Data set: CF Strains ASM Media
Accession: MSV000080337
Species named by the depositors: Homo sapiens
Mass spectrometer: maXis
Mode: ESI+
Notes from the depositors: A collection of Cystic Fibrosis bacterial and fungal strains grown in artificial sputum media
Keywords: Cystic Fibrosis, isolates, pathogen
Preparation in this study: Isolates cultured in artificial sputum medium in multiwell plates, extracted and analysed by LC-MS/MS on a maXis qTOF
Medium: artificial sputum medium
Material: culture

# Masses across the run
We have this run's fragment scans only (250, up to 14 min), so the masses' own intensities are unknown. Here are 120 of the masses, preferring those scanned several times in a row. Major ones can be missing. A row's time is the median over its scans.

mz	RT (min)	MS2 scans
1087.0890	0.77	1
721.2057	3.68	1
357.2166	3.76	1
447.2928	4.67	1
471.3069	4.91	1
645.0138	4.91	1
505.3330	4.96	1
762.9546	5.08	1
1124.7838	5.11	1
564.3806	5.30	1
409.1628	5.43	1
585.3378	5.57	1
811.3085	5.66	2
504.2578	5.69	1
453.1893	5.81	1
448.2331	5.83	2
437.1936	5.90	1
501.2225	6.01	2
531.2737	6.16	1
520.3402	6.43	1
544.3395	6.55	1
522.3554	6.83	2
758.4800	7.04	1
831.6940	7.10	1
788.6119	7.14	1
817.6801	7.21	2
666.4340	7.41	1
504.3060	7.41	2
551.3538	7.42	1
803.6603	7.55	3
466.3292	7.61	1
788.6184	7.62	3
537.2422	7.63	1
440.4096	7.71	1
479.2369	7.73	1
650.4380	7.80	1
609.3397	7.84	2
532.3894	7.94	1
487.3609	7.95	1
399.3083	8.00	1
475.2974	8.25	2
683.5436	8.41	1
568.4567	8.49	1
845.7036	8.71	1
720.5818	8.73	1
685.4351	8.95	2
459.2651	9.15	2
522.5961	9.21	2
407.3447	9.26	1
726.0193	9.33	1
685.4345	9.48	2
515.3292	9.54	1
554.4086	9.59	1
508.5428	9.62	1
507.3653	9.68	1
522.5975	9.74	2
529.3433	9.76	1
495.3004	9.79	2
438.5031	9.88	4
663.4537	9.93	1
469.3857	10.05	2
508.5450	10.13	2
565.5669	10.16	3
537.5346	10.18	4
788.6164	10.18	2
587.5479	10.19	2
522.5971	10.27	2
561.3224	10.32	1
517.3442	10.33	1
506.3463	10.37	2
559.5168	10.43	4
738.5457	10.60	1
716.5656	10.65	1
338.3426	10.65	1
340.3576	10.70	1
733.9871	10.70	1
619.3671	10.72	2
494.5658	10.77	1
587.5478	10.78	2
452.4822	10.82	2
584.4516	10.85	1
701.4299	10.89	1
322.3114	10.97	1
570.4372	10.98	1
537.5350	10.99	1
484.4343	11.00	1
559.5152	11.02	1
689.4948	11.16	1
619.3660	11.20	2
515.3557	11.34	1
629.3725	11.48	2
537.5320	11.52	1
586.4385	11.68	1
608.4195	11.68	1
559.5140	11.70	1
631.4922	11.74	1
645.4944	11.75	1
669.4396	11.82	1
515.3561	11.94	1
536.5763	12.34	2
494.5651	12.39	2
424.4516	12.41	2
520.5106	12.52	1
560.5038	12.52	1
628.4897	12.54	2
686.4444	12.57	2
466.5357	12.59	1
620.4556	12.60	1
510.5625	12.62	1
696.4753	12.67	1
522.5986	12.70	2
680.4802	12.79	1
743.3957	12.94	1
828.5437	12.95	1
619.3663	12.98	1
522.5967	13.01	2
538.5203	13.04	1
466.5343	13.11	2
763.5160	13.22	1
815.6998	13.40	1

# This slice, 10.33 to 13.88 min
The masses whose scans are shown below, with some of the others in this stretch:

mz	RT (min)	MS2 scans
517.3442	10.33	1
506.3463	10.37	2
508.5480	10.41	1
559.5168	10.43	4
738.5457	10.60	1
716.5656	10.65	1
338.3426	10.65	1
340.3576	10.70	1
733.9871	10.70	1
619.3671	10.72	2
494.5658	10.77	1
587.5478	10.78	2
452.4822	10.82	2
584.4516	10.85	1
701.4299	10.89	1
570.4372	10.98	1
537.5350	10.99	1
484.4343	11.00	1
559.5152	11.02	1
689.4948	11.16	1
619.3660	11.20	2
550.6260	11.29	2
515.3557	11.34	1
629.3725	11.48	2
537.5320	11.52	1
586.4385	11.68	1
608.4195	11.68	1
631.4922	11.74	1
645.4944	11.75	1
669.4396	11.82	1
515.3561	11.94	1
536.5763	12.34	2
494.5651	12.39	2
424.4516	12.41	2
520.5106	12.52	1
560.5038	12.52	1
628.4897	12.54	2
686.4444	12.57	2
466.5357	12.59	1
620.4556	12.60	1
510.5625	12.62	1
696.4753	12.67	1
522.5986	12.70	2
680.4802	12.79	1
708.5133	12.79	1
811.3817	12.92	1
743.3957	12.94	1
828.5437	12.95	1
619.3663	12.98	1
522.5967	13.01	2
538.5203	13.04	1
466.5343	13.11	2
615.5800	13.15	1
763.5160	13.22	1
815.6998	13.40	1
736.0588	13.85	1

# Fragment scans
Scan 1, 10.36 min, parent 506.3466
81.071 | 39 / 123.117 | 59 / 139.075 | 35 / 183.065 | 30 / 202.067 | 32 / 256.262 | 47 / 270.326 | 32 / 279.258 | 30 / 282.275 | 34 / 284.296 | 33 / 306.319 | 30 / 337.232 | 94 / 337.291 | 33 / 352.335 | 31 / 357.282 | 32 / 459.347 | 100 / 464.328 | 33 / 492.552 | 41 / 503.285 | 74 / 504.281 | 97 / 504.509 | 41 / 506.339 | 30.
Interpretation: By mass alone: 123.117 C9H15+, 81.071 C6H9+. No confident formula. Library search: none.

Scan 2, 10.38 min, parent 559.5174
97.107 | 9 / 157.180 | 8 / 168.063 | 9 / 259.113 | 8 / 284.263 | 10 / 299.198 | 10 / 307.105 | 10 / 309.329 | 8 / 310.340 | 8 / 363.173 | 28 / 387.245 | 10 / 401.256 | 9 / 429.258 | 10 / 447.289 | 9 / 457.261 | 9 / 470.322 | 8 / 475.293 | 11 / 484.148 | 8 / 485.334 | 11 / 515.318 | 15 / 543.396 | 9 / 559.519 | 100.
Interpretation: Best ion formula, uncertain: C34H68N2NaO2+. Another ion of the same compound would help confirm this.

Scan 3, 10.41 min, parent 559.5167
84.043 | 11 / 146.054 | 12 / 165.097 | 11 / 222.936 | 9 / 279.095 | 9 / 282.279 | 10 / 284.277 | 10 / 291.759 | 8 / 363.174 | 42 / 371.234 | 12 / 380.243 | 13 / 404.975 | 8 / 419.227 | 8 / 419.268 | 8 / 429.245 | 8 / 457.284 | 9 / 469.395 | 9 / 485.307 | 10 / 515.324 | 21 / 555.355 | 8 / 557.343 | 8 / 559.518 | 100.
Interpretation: Best ion formula, uncertain: C34H68N2NaO2+. Another ion of the same compound would help confirm this.

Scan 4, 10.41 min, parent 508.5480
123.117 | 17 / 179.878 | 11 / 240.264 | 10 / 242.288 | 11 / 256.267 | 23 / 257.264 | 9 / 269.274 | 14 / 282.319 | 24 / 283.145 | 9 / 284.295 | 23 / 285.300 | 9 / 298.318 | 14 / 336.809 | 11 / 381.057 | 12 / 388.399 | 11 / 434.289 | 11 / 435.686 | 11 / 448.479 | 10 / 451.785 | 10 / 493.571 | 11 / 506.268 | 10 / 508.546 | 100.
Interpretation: Best ion formula, uncertain: C34H70NO+. This scan alone may not settle the call. Much of the strong signal is not assigned to this ion.

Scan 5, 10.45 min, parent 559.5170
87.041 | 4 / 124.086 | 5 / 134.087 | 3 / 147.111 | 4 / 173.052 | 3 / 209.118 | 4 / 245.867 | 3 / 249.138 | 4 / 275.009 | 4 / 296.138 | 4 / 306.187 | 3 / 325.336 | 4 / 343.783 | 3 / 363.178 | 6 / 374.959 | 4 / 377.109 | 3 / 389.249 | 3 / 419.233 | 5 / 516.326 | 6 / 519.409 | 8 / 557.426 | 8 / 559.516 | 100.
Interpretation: The ion is C34H68N2NaO2+. Another ion of the same compound would help confirm this.

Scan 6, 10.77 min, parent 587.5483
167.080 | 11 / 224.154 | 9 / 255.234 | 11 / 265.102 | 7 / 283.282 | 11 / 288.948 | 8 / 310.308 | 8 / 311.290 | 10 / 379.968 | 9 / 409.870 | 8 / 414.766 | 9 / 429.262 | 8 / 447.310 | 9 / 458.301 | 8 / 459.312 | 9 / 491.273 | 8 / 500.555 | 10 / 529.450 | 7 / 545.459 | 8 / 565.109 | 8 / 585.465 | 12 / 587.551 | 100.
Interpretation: Best ion formula, uncertain: C36H72N2NaO2+. Another ion of the same compound would help confirm this.

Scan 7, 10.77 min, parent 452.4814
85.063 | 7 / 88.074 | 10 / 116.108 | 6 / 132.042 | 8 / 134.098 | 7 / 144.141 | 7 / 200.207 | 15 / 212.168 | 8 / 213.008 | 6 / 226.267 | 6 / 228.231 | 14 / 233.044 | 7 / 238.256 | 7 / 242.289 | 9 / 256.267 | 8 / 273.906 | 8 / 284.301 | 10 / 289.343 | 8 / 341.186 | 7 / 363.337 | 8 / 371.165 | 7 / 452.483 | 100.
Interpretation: Best ion formula, uncertain: C30H62NO+. This scan alone may not settle the call.

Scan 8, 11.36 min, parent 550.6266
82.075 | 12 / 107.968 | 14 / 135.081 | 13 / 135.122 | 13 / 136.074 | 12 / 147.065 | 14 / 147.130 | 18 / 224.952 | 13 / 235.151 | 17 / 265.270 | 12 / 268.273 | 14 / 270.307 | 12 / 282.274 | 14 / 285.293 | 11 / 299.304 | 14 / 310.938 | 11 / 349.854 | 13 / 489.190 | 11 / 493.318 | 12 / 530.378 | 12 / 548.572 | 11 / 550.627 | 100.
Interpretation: Best ion formula, uncertain: C38H80N+. This scan alone may not settle the call. Much of the strong signal is not assigned to this ion.

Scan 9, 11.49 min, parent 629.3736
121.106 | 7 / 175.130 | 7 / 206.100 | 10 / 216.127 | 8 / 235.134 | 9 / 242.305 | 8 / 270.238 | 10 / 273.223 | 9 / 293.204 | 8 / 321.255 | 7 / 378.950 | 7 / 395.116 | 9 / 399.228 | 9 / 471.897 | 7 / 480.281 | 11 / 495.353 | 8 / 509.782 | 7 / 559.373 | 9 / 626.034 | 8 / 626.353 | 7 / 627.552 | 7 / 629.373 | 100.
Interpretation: Best ion formula, uncertain: C38H55NaO4P+. Another ion of the same compound would help confirm this.

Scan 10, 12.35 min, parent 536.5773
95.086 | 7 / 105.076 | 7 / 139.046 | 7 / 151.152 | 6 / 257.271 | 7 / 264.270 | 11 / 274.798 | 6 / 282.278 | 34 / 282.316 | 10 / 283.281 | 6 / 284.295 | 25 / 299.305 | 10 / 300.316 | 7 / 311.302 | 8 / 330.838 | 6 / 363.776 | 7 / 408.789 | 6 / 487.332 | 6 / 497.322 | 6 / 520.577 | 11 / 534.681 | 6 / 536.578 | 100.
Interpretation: Best ion formula, uncertain: C36H74NO+.

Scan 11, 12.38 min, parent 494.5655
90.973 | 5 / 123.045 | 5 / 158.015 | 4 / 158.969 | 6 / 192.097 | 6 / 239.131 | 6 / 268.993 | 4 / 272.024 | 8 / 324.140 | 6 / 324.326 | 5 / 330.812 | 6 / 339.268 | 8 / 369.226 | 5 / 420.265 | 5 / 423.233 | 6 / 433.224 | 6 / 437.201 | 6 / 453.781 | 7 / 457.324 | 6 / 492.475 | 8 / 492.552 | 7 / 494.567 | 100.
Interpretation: Best ion formula, uncertain: C34H72N+. This scan alone may not settle the call.

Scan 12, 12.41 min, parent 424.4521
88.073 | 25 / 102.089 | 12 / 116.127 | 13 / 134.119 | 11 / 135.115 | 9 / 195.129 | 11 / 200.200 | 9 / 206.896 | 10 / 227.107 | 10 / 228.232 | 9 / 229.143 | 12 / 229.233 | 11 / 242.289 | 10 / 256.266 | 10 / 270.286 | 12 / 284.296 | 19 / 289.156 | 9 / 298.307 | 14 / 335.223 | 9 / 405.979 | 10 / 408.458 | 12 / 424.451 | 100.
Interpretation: Best ion formula, uncertain: C28H58NO+.

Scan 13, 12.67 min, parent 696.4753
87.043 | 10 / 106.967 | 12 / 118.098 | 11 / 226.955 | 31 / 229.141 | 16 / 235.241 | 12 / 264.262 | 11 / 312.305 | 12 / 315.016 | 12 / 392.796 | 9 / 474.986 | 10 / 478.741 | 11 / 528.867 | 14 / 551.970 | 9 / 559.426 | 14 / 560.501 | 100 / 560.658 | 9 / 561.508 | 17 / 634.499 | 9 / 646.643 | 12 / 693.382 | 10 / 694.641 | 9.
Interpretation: By mass alone: 118.098 C4H12N3O+, 87.043 C4H7O2+. No confident formula. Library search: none.

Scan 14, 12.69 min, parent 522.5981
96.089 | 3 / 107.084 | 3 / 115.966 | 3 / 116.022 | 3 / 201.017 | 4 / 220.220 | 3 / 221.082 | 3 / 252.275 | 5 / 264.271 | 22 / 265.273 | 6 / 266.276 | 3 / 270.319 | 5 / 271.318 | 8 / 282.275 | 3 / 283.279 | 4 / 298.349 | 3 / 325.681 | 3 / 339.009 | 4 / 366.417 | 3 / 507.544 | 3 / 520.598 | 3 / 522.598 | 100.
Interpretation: Best ion formula, uncertain: C36H76N+.

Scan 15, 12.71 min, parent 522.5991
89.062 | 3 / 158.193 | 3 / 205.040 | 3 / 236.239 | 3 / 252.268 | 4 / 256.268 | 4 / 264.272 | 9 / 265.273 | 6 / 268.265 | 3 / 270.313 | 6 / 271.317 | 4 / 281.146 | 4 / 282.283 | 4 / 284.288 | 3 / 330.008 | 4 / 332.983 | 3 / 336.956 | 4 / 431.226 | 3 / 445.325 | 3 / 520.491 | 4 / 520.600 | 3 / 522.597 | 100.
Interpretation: Best ion formula, uncertain: C36H76N+.

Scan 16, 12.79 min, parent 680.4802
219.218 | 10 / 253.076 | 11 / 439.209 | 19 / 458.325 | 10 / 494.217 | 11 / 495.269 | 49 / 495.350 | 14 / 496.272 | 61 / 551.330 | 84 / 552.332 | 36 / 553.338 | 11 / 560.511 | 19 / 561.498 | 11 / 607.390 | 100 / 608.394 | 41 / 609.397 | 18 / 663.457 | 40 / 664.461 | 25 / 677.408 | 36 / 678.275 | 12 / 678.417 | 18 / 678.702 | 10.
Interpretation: Tentatively Tris(2,4-di-tert-butylphenyl)phosphate, CC(C)(C)c1ccc(OP(=O)(Oc2ccc(C(C)(C)C)cc2C(C)(C)C)Oc2ccc(C(C)(C)C)cc2C(C)(C)C)c(C(C)(C)C)c1 or a related isomer (C42H63O4P, [M+NH4]+). Confidence 0.58.
Chance of each structure for C42H63O4P [M+NH4]+: Tris(2,4-di-tert-butylphenyl)phosphate, CC(C)(C)c1ccc(OP(=O)(Oc2ccc(C(C)(C)C)cc2C(C)(C)C)Oc2ccc(C(C)(C)C)cc2C(C)(C)C)c(C(C)(C)C)c1: 0.43; other: 0.57
Assigned peaks: 663.457: C42H64O4P+; 607.390: C38H56O4P+; 561.498: C40H65O+; 551.330: C34H48O4P+; 495.269: C30H40O4P+

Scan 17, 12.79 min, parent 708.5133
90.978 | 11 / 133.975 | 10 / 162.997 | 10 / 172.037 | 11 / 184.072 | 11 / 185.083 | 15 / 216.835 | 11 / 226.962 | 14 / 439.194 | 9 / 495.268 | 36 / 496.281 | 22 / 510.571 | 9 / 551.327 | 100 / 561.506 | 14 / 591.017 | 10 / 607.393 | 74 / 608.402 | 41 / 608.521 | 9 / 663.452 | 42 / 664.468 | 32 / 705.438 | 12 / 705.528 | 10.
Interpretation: Neutral losses: C2H7N to 663.452. No confident formula. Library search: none.

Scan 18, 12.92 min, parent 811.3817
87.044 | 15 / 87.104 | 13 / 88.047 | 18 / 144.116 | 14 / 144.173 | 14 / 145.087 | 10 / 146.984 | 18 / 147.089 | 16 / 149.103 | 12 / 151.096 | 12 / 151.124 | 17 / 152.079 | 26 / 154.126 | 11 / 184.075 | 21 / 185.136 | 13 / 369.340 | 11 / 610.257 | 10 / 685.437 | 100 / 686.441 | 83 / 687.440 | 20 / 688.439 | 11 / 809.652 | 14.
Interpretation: By mass alone: 151.124 C9H15N2+, 87.044 C4H7O2+. No confident formula. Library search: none.

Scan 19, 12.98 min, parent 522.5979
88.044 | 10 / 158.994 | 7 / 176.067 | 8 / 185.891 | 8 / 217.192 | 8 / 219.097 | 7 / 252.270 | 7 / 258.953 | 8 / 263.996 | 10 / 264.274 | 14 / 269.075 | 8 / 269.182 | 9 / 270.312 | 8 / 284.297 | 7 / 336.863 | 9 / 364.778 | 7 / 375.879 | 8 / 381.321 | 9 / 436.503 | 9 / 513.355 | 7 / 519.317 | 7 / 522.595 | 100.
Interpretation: Best ion formula, uncertain: C36H76N+.

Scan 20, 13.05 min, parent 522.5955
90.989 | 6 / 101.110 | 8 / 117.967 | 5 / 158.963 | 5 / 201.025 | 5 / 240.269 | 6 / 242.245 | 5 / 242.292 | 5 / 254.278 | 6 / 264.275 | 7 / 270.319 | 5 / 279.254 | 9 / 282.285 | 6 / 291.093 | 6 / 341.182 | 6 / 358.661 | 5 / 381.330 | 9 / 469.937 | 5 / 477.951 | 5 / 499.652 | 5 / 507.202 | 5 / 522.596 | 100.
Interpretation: Best ion formula, uncertain: C36H76N+. This scan alone may not settle the call.

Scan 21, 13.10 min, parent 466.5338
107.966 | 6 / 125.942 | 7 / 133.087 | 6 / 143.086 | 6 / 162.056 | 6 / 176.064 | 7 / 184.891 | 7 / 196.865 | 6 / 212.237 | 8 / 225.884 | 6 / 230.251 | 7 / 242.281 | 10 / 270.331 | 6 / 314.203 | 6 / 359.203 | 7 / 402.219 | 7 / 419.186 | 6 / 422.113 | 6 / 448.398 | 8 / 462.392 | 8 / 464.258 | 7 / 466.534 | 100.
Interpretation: Best ion formula, uncertain: C32H68N+. This scan alone may not settle the call.

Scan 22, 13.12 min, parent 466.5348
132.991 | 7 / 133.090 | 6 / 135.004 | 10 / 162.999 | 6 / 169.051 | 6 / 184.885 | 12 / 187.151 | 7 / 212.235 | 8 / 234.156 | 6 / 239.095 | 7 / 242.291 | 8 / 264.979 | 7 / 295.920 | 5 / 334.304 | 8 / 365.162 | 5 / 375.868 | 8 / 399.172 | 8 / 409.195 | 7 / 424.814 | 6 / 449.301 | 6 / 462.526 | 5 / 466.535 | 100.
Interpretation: Best ion formula, uncertain: C32H68N+. This scan alone may not settle the call.

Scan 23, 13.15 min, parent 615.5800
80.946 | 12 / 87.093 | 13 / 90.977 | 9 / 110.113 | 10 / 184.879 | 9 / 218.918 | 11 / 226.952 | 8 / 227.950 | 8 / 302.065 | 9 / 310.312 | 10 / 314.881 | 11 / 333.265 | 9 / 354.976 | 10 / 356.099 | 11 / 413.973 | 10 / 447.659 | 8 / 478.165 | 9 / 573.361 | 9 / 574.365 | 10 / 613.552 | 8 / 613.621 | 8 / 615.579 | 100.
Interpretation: Best ion formula, uncertain: C38H76N2NaO2+. Another ion of the same compound would help confirm this.

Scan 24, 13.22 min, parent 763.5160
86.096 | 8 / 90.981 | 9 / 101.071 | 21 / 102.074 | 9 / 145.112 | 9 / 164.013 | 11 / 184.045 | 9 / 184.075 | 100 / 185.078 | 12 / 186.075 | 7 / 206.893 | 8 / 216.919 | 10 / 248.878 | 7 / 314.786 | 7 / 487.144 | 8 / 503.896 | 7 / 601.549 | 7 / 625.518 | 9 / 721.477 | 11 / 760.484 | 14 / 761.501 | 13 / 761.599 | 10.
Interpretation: By mass alone: 101.071 C4H9N2O+, 86.096 C5H12N+. No confident formula. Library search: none.

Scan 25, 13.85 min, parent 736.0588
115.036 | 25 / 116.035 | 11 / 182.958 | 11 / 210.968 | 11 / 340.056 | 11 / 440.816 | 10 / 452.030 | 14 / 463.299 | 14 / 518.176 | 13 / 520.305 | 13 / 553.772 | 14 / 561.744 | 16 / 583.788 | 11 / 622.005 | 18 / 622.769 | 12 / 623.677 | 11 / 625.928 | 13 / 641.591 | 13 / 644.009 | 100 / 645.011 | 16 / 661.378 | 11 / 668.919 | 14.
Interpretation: By mass alone: 116.035 C4H6NO3+. No confident formula. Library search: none.

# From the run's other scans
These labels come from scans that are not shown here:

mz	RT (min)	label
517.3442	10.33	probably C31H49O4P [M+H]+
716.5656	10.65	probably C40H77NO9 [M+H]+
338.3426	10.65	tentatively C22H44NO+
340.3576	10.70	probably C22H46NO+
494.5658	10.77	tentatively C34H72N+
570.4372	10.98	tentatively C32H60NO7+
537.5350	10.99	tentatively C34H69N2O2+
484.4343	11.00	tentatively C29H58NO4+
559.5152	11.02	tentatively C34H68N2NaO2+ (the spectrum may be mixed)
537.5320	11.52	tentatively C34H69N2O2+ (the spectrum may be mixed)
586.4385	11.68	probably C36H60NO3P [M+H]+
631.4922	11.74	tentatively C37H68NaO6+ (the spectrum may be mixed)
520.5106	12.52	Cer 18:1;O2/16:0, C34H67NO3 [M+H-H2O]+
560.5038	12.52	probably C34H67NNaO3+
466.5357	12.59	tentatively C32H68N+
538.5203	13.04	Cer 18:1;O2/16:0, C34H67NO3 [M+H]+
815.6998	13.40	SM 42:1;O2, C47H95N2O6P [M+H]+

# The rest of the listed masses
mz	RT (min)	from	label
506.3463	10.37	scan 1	unknown
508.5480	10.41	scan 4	tentatively C34H70NO+ (the spectrum may be mixed)
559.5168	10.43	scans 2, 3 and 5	tentatively C34H68N2NaO2+
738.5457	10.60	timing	probably [M+Na]+ of the molecule that gives 716.5656 (C40H77NO9)
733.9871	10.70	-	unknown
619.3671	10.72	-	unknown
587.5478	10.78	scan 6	tentatively C36H72N2NaO2+
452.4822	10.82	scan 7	tentatively C30H62NO+
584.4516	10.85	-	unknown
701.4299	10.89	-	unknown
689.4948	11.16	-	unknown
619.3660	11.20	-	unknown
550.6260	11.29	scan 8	tentatively C38H80N+ (the spectrum may be mixed)
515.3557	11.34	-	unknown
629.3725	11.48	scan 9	tentatively C38H55NaO4P+
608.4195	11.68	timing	probably [M+Na]+ of the molecule that gives 586.4385 (C36H60NO3P)
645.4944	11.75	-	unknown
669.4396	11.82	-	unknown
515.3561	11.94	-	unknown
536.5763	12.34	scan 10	tentatively C36H74NO+
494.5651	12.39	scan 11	tentatively C34H72N+
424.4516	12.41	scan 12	tentatively C28H58NO+
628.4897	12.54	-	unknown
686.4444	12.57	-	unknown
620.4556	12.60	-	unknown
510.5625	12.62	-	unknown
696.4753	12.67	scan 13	unknown
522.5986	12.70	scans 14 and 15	tentatively C36H76N+
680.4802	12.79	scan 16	tentatively Tris(2,4-di-tert-butylphenyl)phosphate or an isomer, C42H63O4P [M+NH4]+, usually a lab contaminant
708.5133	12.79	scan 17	unknown
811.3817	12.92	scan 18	unknown
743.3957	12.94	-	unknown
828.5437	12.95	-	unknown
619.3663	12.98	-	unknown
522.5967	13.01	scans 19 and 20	tentatively C36H76N+
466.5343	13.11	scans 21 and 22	tentatively C32H68N+
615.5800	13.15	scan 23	tentatively C38H76N2NaO2+
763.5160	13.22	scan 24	unknown
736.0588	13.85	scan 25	unknown

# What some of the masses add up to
- At 10.65 min, 2 masses probably come from one molecule, C40H77NO9: 716.5656 [M+H]+ and 738.5457 [M+Na]+.
- At 11.68 min, 2 masses probably come from one molecule, C36H60NO3P: 586.4385 [M+H]+ and 608.4195 [M+Na]+.